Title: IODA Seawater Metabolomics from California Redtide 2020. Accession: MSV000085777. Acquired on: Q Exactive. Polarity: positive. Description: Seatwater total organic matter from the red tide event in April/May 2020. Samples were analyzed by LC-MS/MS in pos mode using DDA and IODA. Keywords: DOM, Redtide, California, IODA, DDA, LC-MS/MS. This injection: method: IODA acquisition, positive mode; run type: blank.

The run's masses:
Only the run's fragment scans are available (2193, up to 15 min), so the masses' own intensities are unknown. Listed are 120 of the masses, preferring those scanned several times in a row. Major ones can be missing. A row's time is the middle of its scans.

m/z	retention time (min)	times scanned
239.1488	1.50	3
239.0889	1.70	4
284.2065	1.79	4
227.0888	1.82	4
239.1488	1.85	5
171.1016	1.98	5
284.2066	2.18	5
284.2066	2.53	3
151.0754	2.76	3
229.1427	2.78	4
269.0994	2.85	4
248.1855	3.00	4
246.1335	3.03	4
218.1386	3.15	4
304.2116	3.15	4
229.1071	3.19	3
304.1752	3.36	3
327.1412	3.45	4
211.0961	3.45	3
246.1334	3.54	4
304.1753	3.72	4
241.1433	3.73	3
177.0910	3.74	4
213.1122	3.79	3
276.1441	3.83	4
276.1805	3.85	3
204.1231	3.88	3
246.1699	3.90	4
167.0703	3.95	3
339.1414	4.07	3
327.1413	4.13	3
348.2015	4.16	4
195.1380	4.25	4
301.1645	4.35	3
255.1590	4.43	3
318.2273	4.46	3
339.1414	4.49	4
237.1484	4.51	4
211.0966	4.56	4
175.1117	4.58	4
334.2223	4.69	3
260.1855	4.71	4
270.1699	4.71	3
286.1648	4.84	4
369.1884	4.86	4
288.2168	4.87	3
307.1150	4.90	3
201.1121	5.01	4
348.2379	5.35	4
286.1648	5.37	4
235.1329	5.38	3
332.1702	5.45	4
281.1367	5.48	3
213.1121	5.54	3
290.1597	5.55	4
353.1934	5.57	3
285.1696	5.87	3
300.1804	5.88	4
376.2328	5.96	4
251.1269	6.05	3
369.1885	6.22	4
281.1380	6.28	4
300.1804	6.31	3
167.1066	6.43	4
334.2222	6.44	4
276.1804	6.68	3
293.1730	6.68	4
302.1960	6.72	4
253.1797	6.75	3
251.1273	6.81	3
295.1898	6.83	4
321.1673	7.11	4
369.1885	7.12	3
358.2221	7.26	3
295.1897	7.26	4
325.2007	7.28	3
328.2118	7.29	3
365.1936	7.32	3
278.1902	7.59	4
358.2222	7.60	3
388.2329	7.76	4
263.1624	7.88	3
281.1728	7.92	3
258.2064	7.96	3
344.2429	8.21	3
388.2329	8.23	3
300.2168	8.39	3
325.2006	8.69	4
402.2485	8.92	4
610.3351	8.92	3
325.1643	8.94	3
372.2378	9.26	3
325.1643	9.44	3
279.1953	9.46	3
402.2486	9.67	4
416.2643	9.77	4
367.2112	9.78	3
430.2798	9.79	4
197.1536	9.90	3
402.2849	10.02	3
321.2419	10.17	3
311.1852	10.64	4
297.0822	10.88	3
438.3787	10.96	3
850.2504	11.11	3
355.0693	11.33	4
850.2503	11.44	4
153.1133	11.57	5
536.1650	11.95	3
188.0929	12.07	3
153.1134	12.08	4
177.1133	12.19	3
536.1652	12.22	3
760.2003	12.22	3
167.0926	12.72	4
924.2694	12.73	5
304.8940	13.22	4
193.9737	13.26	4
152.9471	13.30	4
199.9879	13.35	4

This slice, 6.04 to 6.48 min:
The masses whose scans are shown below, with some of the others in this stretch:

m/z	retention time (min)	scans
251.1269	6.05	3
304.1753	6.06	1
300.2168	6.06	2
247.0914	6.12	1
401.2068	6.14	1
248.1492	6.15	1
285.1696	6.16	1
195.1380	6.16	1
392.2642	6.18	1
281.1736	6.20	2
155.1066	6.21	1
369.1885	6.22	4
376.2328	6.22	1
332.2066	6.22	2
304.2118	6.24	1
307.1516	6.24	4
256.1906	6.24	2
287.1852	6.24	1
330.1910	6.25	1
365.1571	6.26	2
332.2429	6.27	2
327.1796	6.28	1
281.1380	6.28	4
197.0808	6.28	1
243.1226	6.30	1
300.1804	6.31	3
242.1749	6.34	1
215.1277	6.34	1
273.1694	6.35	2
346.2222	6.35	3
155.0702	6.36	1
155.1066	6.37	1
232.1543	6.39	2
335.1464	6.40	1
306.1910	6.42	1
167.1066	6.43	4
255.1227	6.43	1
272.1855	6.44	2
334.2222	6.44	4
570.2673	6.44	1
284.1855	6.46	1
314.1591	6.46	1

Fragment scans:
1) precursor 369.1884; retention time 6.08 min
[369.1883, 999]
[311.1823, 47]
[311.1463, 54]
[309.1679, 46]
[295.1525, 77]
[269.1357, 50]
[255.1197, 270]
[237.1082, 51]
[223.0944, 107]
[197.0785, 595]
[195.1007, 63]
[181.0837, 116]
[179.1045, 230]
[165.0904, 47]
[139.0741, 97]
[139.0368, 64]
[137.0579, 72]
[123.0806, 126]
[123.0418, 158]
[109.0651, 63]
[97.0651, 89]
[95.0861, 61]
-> C17H30NaO7+; most likely C17H30O7 as [M+Na]+. No structure assigned.
Peak assignments: 95.0861: C7H11+; 97.0651: C6H9O+; 109.0651: C7H9O+; 123.0418: C5H8NaO2+; 137.0579: C6H10NaO2+; 139.0368: C5H8NaO3+; 139.0741: C6H12NaO2+; 179.1045: C9H16NaO2+; 181.0837: C8H14NaO3+; 195.1007: C9H16NaO3+; 197.0785: C8H14NaO4+; 223.0944: C10H16NaO4+; 255.1197: C11H20NaO5+; 269.1357: C12H22NaO5+; 295.1525: C14H24NaO5+ loss of C3H6O2; 309.1679: C15H26NaO5+ loss of C2H4O2; 311.1463: C14H24NaO6+ loss of C3H6O; 311.1823: C15H28NaO5+ loss of C2H2O2; 369.1883: precursor

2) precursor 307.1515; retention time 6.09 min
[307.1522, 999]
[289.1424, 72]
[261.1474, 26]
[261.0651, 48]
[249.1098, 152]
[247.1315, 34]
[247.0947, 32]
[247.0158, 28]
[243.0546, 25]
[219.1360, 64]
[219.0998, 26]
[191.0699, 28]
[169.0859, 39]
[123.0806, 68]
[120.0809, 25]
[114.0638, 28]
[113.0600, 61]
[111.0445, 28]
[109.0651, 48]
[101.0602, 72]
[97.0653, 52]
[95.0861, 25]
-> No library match. No formula scored well. Precursor loses H2O to 289.1424, CH2O2 to 261.1474, C2H4O2 to 247.1315. Low-mass fragments fit 120.0809 C8H10N+, 95.0861 C7H11+. Possible markers: 120.0809 (phenylalanine immonium).

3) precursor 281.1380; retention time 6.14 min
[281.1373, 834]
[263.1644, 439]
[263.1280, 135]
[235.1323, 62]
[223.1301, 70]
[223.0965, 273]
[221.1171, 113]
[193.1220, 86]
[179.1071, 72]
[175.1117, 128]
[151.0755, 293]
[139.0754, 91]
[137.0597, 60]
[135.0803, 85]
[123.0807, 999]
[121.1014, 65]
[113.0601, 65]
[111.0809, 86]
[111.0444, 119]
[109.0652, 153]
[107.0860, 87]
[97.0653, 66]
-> C15H21O5+; most likely C15H20O5 as [M+H]+. No structure assigned.
Peak assignments: 97.0653: C6H9O+; 107.0860: C8H11+; 109.0652: C7H9O+; 111.0444: C6H7O2+; 111.0809: C7H11O+; 113.0601: C6H9O2+; 135.0803: C9H11O+; 137.0597: C8H9O2+; 139.0754: C8H11O2+; 151.0755: C9H11O2+; 175.1117: C12H15O+; 179.1071: C11H15O2+; 193.1220: C12H17O2+ loss of C3H4O3; 221.1171: C13H17O3+ loss of C2H4O2; 223.0965: C12H15O4+ loss of C3H6O; 235.1323: C14H19O3+ loss of CH2O2; 263.1280: C15H19O4+ loss of H2O; 281.1373: precursor
Ranked candidates for C15H20O5 [M+H]+: Phaseic acid, CC(C=CC1(O)C2(C)COC1(C)CC(=O)C2)=CC(=O)O 0.10; none of these 0.90

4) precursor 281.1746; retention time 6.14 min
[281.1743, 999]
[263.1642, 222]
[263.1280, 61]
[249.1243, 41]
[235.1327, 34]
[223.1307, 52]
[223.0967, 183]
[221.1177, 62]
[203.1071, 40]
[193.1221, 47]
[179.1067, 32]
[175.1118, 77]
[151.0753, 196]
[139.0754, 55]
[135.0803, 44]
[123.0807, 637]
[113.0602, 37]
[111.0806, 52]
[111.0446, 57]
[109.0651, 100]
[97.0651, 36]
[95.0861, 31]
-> Ion formula C16H25O4+; adduct and structure open. A better scan would help confirm this.
Peak assignments: 95.0861: C7H11+; 97.0651: C6H9O+; 109.0651: C7H9O+; 111.0446: C6H7O2+; 111.0806: C7H11O+; 113.0602: C6H9O2+; 135.0803: C9H11O+; 139.0754: C8H11O2+; 151.0753: C9H11O2+; 175.1118: C12H15O+; 179.1067: C11H15O2+; 193.1221: C12H17O2+ loss of C4H8O2; 203.1071: C13H15O2+; 221.1177: C13H17O3+ loss of C3H8O; 223.0967: C12H15O4+ loss of C4H10; 235.1327: C14H19O3+ loss of C2H6O; 263.1642: C16H23O3+ loss of H2O; 281.1743: precursor

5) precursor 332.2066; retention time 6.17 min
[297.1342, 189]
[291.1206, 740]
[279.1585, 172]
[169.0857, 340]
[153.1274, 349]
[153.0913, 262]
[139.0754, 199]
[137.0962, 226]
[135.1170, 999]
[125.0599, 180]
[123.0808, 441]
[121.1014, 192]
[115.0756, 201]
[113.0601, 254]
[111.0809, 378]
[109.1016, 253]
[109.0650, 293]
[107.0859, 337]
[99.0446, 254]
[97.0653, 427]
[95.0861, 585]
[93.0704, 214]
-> C16H30NO6+; most likely C16H26O6 as [M+NH4]+. No structure assigned.
Peak assignments: 93.0704: C7H9+; 95.0861: C7H11+; 97.0653: C6H9O+; 99.0446: C5H7O2+; 107.0859: C8H11+; 109.0650: C7H9O+; 109.1016: C8H13+; 111.0809: C7H11O+; 113.0601: C6H9O2+; 115.0756: C6H11O2+; 125.0599: C7H9O2+; 135.1170: C10H15+; 139.0754: C8H11O2+; 153.0913: C9H13O2+; 153.1274: C10H17O+; 169.0857: C9H13O3+; 279.1585: C16H23O4+ loss of 2 H2O + NH3

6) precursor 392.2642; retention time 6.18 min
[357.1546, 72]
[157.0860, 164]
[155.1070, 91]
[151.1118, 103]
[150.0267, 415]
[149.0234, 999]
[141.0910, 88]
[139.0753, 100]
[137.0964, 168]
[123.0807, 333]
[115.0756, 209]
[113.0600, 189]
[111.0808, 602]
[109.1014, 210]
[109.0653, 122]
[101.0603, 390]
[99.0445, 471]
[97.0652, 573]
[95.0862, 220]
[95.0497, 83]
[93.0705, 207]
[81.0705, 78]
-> C19H38NO7+; most likely C19H34O7 as [M+NH4]+. No structure assigned.
Peak assignments: 81.0705: C6H9+; 93.0705: C7H9+; 95.0497: C6H7O+; 95.0862: C7H11+; 97.0652: C6H9O+; 99.0445: C5H7O2+; 101.0603: C5H9O2+; 109.0653: C7H9O+; 109.1014: C8H13+; 111.0808: C7H11O+; 113.0600: C6H9O2+; 115.0756: C6H11O2+; 139.0753: C8H11O2+; 141.0910: C8H13O2+; 149.0234: C8H5O3+; 151.1118: C10H15O+; 155.1070: C9H15O2+; 157.0860: C8H13O3+

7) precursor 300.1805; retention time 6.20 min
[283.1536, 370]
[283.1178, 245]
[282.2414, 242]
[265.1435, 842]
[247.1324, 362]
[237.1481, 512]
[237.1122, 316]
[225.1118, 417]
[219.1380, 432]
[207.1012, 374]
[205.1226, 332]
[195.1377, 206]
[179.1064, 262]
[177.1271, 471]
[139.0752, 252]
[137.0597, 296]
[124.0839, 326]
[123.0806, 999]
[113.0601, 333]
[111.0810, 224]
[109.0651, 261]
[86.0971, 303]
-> Ion formula C15H26NO5+; adduct and structure open.
Peak assignments: 109.0651: C7H9O+; 111.0810: C7H11O+; 113.0601: C6H9O2+; 137.0597: C8H9O2+; 139.0752: C8H11O2+; 177.1271: C12H17O+; 179.1064: C11H15O2+; 195.1377: C12H19O2+; 205.1226: C13H17O2+; 207.1012: C12H15O3+; 219.1380: C14H19O2+; 225.1118: C12H17O4+ loss of C3H9NO; 237.1122: C13H17O4+; 237.1481: C14H21O3+ loss of CH5NO2; 247.1324: C15H19O3+ loss of 2 H2O + NH3; 265.1435: C15H21O4+ loss of H2O + NH3; 283.1536: C15H23O5+ loss of NH3

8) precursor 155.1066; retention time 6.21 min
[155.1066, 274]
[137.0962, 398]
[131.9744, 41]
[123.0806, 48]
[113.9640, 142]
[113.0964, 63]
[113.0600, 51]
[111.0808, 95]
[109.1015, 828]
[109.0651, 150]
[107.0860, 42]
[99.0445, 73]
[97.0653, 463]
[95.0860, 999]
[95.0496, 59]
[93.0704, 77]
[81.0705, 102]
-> Ion formula C9H15O2+; adduct and structure open.
Peak assignments: 81.0705: C6H9+ loss of C3H6O2; 93.0704: C7H9+ loss of C2H6O2; 95.0496: C6H7O+ loss of C3H8O; 95.0860: C7H11+ loss of C2H4O2; 97.0653: C6H9O+ loss of C3H6O; 99.0445: C5H7O2+ loss of C4H8; 107.0860: C8H11+ loss of CH4O2; 109.0651: C7H9O+ loss of C2H6O; 109.1015: C8H13+ loss of CH2O2; 111.0808: C7H11O+ loss of C2H4O; 113.0600: C6H9O2+ loss of C3H6; 113.0964: C7H13O+ loss of C2H2O; 155.1066: precursor

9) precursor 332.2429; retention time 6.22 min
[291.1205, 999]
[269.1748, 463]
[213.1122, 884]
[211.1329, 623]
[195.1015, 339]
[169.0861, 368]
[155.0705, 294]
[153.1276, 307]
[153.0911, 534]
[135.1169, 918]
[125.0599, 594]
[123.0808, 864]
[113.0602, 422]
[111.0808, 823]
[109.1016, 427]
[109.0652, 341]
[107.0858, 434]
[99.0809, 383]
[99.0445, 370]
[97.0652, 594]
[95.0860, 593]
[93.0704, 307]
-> Ion formula probably C17H34NO5+.
Peak assignments: 93.0704: C7H9+; 95.0860: C7H11+; 97.0652: C6H9O+; 99.0445: C5H7O2+; 99.0809: C6H11O+; 107.0858: C8H11+; 109.0652: C7H9O+; 109.1016: C8H13+; 111.0808: C7H11O+; 113.0602: C6H9O2+; 125.0599: C7H9O2+; 135.1169: C10H15+; 153.0911: C9H13O2+; 153.1276: C10H17O+; 155.0705: C8H11O3+; 169.0861: C9H13O3+; 269.1748: C15H25O4+

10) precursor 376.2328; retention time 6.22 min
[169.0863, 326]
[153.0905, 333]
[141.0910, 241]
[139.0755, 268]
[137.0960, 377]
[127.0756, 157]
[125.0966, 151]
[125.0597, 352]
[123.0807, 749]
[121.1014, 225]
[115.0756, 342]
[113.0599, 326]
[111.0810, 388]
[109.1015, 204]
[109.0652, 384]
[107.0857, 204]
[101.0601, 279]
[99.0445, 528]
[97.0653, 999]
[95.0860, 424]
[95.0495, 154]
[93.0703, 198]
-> C18H34NO7+; most likely C18H30O7 as [M+NH4]+. No structure assigned.
Peak assignments: 93.0703: C7H9+; 95.0495: C6H7O+; 95.0860: C7H11+; 97.0653: C6H9O+; 99.0445: C5H7O2+; 101.0601: C5H9O2+; 107.0857: C8H11+; 109.0652: C7H9O+; 109.1015: C8H13+; 111.0810: C7H11O+; 113.0599: C6H9O2+; 115.0756: C6H11O2+; 125.0597: C7H9O2+; 125.0966: C8H13O+; 127.0756: C7H11O2+; 139.0755: C8H11O2+; 141.0910: C8H13O2+; 153.0905: C9H13O2+; 169.0863: C9H13O3+

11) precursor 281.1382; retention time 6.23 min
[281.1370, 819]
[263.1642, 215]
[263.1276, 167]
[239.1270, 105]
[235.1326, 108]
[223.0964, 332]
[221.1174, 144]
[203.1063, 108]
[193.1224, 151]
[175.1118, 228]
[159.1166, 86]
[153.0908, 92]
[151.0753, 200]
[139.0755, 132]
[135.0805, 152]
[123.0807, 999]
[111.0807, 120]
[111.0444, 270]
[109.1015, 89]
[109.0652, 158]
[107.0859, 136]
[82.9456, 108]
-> Ion formula C15H21O5+; adduct and structure open.
Peak assignments: 107.0859: C8H11+; 109.0652: C7H9O+; 109.1015: C8H13+; 111.0444: C6H7O2+; 111.0807: C7H11O+; 135.0805: C9H11O+; 139.0755: C8H11O2+; 151.0753: C9H11O2+; 153.0908: C9H13O2+; 159.1166: C12H15+; 175.1118: C12H15O+; 193.1224: C12H17O2+ loss of C3H4O3; 203.1063: C13H15O2+ loss of C2H6O3; 221.1174: C13H17O3+ loss of C2H4O2; 223.0964: C12H15O4+ loss of C3H6O; 235.1326: C14H19O3+ loss of CH2O2; 239.1270: C13H19O4+ loss of C2H2O; 263.1276: C15H19O4+ loss of H2O; 281.1370: precursor

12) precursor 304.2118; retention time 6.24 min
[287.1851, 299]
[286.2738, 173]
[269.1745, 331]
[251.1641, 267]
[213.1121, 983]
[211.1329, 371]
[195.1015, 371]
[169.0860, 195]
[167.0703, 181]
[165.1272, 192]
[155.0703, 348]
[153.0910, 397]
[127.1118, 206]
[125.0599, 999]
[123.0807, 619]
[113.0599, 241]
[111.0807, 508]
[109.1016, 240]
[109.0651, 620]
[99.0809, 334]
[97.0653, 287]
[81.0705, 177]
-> C15H30NO5+; most likely C15H26O5 as [M+NH4]+. No structure assigned.
Peak assignments: 81.0705: C6H9+; 97.0653: C6H9O+; 99.0809: C6H11O+; 109.0651: C7H9O+; 109.1016: C8H13+; 111.0807: C7H11O+; 113.0599: C6H9O2+; 125.0599: C7H9O2+; 127.1118: C8H15O+; 153.0910: C9H13O2+; 155.0703: C8H11O3+; 165.1272: C11H17O+; 167.0703: C9H11O3+; 211.1329: C12H19O3+; 251.1641: C15H23O3+ loss of 2 H2O + NH3; 269.1745: C15H25O4+ loss of H2O + NH3; 287.1851: C15H27O5+ loss of NH3

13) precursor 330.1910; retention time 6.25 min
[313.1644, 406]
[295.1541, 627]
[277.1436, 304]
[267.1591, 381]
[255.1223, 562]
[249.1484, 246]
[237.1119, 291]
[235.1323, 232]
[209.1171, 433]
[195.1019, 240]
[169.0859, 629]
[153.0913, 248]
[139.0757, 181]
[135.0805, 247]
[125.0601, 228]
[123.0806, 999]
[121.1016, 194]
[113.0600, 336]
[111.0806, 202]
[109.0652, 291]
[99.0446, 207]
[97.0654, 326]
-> Ion formula C16H28NO6+; adduct and structure open.
Peak assignments: 97.0654: C6H9O+; 99.0446: C5H7O2+; 109.0652: C7H9O+; 111.0806: C7H11O+; 113.0600: C6H9O2+; 125.0601: C7H9O2+; 135.0805: C9H11O+; 139.0757: C8H11O2+; 153.0913: C9H13O2+; 169.0859: C9H13O3+; 195.1019: C11H15O3+; 209.1171: C12H17O3+; 235.1323: C14H19O3+; 237.1119: C13H17O4+; 249.1484: C15H21O3+; 255.1223: C13H19O5+ loss of C3H9NO; 267.1591: C15H23O4+ loss of CH5NO2; 277.1436: C16H21O4+ loss of 2 H2O + NH3; 295.1541: C16H23O5+ loss of H2O + NH3; 313.1644: C16H25O6+ loss of NH3

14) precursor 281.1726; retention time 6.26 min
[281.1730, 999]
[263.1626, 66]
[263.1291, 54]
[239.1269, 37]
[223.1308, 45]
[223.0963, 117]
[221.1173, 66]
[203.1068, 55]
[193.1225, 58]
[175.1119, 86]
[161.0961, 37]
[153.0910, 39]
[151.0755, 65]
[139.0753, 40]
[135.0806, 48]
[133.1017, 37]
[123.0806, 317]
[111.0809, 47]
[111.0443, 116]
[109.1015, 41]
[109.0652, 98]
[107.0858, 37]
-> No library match. Tentative formulas, best first: C10H26N4O3P+ 0.37. Precursor loses H2O to 263.1626, C3H6 to 239.1269. Low-mass fragments fit 109.1015 C8H13+.

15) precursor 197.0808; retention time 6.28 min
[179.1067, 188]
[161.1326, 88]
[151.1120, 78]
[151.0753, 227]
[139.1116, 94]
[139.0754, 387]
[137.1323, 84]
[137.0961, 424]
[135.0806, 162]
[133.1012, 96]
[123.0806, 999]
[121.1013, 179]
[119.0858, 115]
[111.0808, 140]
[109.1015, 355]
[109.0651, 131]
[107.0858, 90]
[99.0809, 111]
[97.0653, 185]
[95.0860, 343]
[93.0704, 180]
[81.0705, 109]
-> Ion formula C10H13O4+; adduct and structure open.
Peak assignments: 81.0705: C6H9+; 93.0704: C7H9+; 95.0860: C7H11+; 97.0653: C6H9O+; 99.0809: C6H11O+ loss of C4H2O3; 107.0858: C8H11+ loss of C2H2O4; 109.0651: C7H9O+ loss of C3H4O3; 109.1015: C8H13+ loss of C2O4; 111.0808: C7H11O+ loss of C3H2O3; 119.0858: C9H11+ loss of CH2O4; 135.0806: C9H11O+ loss of CH2O3; 139.0754: C8H11O2+ loss of C2H2O2; 151.0753: C9H11O2+ loss of CH2O2

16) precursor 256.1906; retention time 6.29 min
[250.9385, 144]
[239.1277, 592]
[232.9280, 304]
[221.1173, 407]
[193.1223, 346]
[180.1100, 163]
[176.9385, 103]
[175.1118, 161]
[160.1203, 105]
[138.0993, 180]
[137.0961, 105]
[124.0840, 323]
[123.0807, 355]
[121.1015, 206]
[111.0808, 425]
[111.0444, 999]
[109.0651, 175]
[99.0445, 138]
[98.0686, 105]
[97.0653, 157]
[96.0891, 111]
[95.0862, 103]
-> C14H26NO3+; most likely C14H22O3 as [M+NH4]+. No structure assigned.
Peak assignments: 95.0862: C7H11+; 97.0653: C6H9O+; 99.0445: C5H7O2+; 109.0651: C7H9O+; 111.0444: C6H7O2+; 111.0808: C7H11O+; 175.1118: C12H15O+; 193.1223: C12H17O2+

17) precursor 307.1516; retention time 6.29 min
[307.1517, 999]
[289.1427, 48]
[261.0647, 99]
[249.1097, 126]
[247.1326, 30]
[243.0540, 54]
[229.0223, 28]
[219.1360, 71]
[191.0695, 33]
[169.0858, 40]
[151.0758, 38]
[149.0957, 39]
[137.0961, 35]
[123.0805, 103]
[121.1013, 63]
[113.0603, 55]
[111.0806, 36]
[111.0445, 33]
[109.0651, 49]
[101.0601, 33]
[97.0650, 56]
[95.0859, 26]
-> C15H24NaO5+; most likely C15H24O5 as [M+Na]+. No structure assigned.
Peak assignments: 95.0859: C7H11+; 97.0650: C6H9O+; 101.0601: C5H9O2+; 109.0651: C7H9O+; 111.0445: C6H7O2+; 111.0806: C7H11O+; 113.0603: C6H9O2+; 149.0957: C10H13O+; 151.0758: C9H11O2+; 169.0858: C9H13O3+; 191.0695: C9H12NaO3+; 219.1360: C12H20NaO2+ loss of C3H4O3; 249.1097: C12H18NaO4+ loss of C3H6O; 289.1427: C15H22NaO4+ loss of H2O; 307.1517: precursor

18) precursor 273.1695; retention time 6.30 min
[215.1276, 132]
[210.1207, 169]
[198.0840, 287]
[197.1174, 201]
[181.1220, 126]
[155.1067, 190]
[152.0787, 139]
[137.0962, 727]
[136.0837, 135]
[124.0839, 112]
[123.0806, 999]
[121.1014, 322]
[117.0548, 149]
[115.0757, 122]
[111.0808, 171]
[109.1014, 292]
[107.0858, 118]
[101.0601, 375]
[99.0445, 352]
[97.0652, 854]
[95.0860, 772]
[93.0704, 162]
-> Ion formula C14H25O5+; adduct and structure open.
Peak assignments: 93.0704: C7H9+; 95.0860: C7H11+; 97.0652: C6H9O+; 99.0445: C5H7O2+; 101.0601: C5H9O2+; 107.0858: C8H11+; 109.1014: C8H13+; 111.0808: C7H11O+; 115.0757: C6H11O2+; 117.0548: C5H9O3+; 155.1067: C9H15O2+; 181.1220: C11H17O2+ loss of C3H8O3; 197.1174: C11H17O3+ loss of C3H8O2; 215.1276: C11H19O4+ loss of C3H6O

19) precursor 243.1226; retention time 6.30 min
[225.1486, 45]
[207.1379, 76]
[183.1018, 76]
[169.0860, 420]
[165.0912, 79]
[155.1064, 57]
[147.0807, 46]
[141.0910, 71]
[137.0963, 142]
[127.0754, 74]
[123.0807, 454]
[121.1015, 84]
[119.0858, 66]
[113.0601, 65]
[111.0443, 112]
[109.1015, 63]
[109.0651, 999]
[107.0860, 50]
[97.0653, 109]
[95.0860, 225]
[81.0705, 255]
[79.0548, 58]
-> C12H19O5+; most likely C12H18O5 as [M+H]+. No structure assigned.
Peak assignments: 79.0548: C6H7+; 81.0705: C6H9+; 95.0860: C7H11+; 97.0653: C6H9O+; 107.0860: C8H11+; 109.0651: C7H9O+; 109.1015: C8H13+; 111.0443: C6H7O2+; 113.0601: C6H9O2+; 119.0858: C9H11+; 127.0754: C7H11O2+; 141.0910: C8H13O2+; 147.0807: C10H11O+; 155.1064: C9H15O2+ loss of C3H4O3; 165.0912: C10H13O2+ loss of C2H6O3; 169.0860: C9H13O3+ loss of C3H6O2; 183.1018: C10H15O3+ loss of C2H4O2

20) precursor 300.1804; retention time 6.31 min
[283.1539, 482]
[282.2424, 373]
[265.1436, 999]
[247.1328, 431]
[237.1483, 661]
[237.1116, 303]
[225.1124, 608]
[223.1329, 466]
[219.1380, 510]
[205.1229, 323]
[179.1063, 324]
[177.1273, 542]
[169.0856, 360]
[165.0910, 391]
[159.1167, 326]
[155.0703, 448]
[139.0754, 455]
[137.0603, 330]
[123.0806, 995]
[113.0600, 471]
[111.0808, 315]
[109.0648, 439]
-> Ion formula C15H26NO5+; adduct and structure open.
Peak assignments: 109.0648: C7H9O+; 111.0808: C7H11O+; 113.0600: C6H9O2+; 137.0603: C8H9O2+; 139.0754: C8H11O2+; 155.0703: C8H11O3+; 159.1167: C12H15+; 165.0910: C10H13O2+; 169.0856: C9H13O3+; 177.1273: C12H17O+; 179.1063: C11H15O2+; 205.1229: C13H17O2+; 219.1380: C14H19O2+; 223.1329: C13H19O3+ loss of C2H7NO2; 225.1124: C12H17O4+ loss of C3H9NO; 237.1116: C13H17O4+; 237.1483: C14H21O3+ loss of CH5NO2; 247.1328: C15H19O3+ loss of 2 H2O + NH3; 265.1436: C15H21O4+ loss of H2O + NH3; 283.1539: C15H23O5+ loss of NH3

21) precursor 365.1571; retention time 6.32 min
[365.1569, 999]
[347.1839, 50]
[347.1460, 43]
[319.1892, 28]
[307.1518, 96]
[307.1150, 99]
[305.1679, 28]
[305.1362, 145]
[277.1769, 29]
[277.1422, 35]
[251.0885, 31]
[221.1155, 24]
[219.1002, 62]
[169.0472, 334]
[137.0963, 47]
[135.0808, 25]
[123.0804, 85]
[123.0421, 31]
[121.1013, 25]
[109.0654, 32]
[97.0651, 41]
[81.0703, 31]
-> C17H26NaO7+; most likely C17H26O7 as [M+Na]+. No structure assigned.
Peak assignments: 81.0703: C6H9+; 97.0651: C6H9O+; 109.0654: C7H9O+; 123.0421: C5H8NaO2+; 135.0808: C9H11O+; 169.0472: C6H10NaO4+; 219.1002: C11H16NaO3+; 221.1155: C11H18NaO3+; 251.0885: C11H16NaO5+; 277.1422: C14H22NaO4+ loss of C3H4O3; 277.1769: C15H26NaO3+ loss of C2O4; 305.1362: C15H22NaO5+ loss of C2H4O2; 307.1150: C14H20NaO6+ loss of C3H6O; 307.1518: C15H24NaO5+ loss of C2H2O2; 347.1460: C17H24NaO6+ loss of H2O; 365.1569: precursor

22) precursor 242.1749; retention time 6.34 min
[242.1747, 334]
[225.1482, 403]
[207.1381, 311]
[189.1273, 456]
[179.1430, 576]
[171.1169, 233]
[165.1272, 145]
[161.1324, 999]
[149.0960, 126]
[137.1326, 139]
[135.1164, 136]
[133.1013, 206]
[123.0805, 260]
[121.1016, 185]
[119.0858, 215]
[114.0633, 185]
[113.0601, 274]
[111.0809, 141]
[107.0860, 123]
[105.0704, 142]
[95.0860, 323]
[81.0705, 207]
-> Ion formula C13H24NO3+; adduct and structure open.
Peak assignments: 81.0705: C6H9+; 95.0860: C7H11+; 105.0704: C8H9+; 107.0860: C8H11+; 111.0809: C7H11O+; 113.0601: C6H9O2+; 119.0858: C9H11+; 133.1013: C10H13+; 135.1164: C10H15+; 137.1326: C10H17+; 149.0960: C10H13O+; 161.1324: C12H17+; 165.1272: C11H17O+ loss of C2H7NO2; 171.1169: C13H15+; 179.1430: C12H19O+ loss of CH5NO2; 189.1273: C13H17O+ loss of 2 H2O + NH3; 207.1381: C13H19O2+ loss of H2O + NH3; 225.1482: C13H21O3+ loss of NH3; 242.1747: precursor

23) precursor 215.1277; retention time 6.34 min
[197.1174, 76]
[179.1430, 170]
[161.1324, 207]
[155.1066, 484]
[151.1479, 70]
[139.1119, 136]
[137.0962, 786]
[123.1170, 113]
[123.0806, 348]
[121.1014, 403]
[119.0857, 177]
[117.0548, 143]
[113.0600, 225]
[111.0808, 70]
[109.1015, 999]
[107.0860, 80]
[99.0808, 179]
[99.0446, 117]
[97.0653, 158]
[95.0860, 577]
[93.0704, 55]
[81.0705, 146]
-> Ion formula C11H19O4+; adduct and structure open.
Peak assignments: 81.0705: C6H9+; 93.0704: C7H9+; 95.0860: C7H11+; 97.0653: C6H9O+; 99.0446: C5H7O2+; 99.0808: C6H11O+; 107.0860: C8H11+; 109.1015: C8H13+; 111.0808: C7H11O+; 113.0600: C6H9O2+; 117.0548: C5H9O3+ loss of C6H10O; 119.0857: C9H11+; 123.1170: C9H15+ loss of C2H4O4; 139.1119: C9H15O+ loss of C2H4O3; 155.1066: C9H15O2+ loss of C2H4O2; 197.1174: C11H17O3+ loss of H2O

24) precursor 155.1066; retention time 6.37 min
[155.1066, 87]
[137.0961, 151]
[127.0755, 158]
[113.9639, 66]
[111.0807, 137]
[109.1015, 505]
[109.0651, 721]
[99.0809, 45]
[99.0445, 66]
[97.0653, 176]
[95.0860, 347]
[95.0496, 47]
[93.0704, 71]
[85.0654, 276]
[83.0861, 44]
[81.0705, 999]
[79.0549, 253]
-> Ion formula C9H15O2+; adduct and structure open.
Peak assignments: 79.0549: C6H7+ loss of C3H8O2; 81.0705: C6H9+ loss of C3H6O2; 83.0861: C6H11+ loss of C3H4O2; 85.0654: C5H9O+ loss of C4H6O; 93.0704: C7H9+ loss of C2H6O2; 95.0496: C6H7O+ loss of C3H8O; 95.0860: C7H11+ loss of C2H4O2; 97.0653: C6H9O+ loss of C3H6O; 99.0445: C5H7O2+ loss of C4H8; 99.0809: C6H11O+ loss of C3H4O; 109.0651: C7H9O+ loss of C2H6O; 109.1015: C8H13+ loss of CH2O2; 111.0807: C7H11O+ loss of C2H4O; 127.0755: C7H11O2+ loss of C2H4; 155.1066: precursor

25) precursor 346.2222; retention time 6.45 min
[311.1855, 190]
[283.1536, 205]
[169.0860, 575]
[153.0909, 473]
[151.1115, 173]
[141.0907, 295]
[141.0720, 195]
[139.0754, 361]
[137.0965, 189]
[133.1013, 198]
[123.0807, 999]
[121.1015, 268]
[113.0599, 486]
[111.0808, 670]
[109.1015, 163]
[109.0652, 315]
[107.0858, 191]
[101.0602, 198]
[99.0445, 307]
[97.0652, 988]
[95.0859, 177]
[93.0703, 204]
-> C17H32NO6+; most likely C17H28O6 as [M+NH4]+. No structure assigned.
Peak assignments: 93.0703: C7H9+; 95.0859: C7H11+; 97.0652: C6H9O+; 99.0445: C5H7O2+; 101.0602: C5H9O2+; 107.0858: C8H11+; 109.0652: C7H9O+; 109.1015: C8H13+; 111.0808: C7H11O+; 113.0599: C6H9O2+; 133.1013: C10H13+; 139.0754: C8H11O2+; 141.0907: C8H13O2+; 151.1115: C10H15O+; 153.0909: C9H13O2+; 169.0860: C9H13O3+; 283.1536: C15H23O5+; 311.1855: C17H27O5+ loss of H2O + NH3

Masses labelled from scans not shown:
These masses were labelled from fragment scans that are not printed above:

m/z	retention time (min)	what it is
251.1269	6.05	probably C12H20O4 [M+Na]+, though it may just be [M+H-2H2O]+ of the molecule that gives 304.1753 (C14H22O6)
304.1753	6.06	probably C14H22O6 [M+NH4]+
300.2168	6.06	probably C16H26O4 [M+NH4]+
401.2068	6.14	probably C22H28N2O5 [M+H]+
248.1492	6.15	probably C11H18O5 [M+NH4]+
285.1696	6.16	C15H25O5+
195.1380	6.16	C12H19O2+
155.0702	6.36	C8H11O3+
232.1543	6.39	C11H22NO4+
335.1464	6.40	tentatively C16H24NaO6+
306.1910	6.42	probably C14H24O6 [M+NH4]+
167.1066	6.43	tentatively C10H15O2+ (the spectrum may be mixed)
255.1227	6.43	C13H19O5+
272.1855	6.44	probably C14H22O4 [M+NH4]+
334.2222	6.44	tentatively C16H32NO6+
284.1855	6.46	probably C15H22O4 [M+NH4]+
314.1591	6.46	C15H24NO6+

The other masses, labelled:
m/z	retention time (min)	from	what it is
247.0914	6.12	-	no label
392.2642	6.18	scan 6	probably C19H34O7 [M+NH4]+
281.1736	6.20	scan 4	probably C16H25O4+
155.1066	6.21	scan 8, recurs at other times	C9H15O2+ (perhaps background, or a peak's tail)
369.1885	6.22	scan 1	probably C17H30O7 [M+Na]+
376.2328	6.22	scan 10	probably C18H30O7 [M+NH4]+
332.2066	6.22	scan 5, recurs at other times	probably C16H26O6 [M+NH4]+ (perhaps background, or a peak's tail)
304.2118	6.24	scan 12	probably C15H26O5 [M+NH4]+
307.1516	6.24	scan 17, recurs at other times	probably C15H24O5 [M+Na]+ (perhaps background, or a peak's tail)
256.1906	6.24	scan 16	probably C14H22O3 [M+NH4]+
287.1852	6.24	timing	probably [M+H]+ of the molecule that gives 304.2118 (C15H26O5)
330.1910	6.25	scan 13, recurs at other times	C16H28NO6+ (perhaps background, or a peak's tail)
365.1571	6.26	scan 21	probably C17H26O7 [M+Na]+
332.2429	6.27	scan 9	tentatively C17H34NO5+
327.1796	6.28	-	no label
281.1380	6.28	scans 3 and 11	probably C15H20O5 [M+H]+
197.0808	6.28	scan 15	C10H13O4+
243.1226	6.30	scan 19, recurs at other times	probably C12H18O5 [M+H]+ (perhaps background, or a peak's tail)
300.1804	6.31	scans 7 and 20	C15H26NO5+
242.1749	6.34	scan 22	C13H24NO3+
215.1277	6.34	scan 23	C11H19O4+
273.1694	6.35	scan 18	C14H25O5+
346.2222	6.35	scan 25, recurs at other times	probably C17H28O6 [M+NH4]+ (perhaps background, or a peak's tail)
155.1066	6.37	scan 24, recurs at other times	C9H15O2+ (perhaps background, or a peak's tail)
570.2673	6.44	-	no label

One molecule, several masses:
- At 6.24 min, 2 masses probably come from one molecule, C15H26O5: 304.2118 [M+NH4]+ and 287.1852 [M+H]+.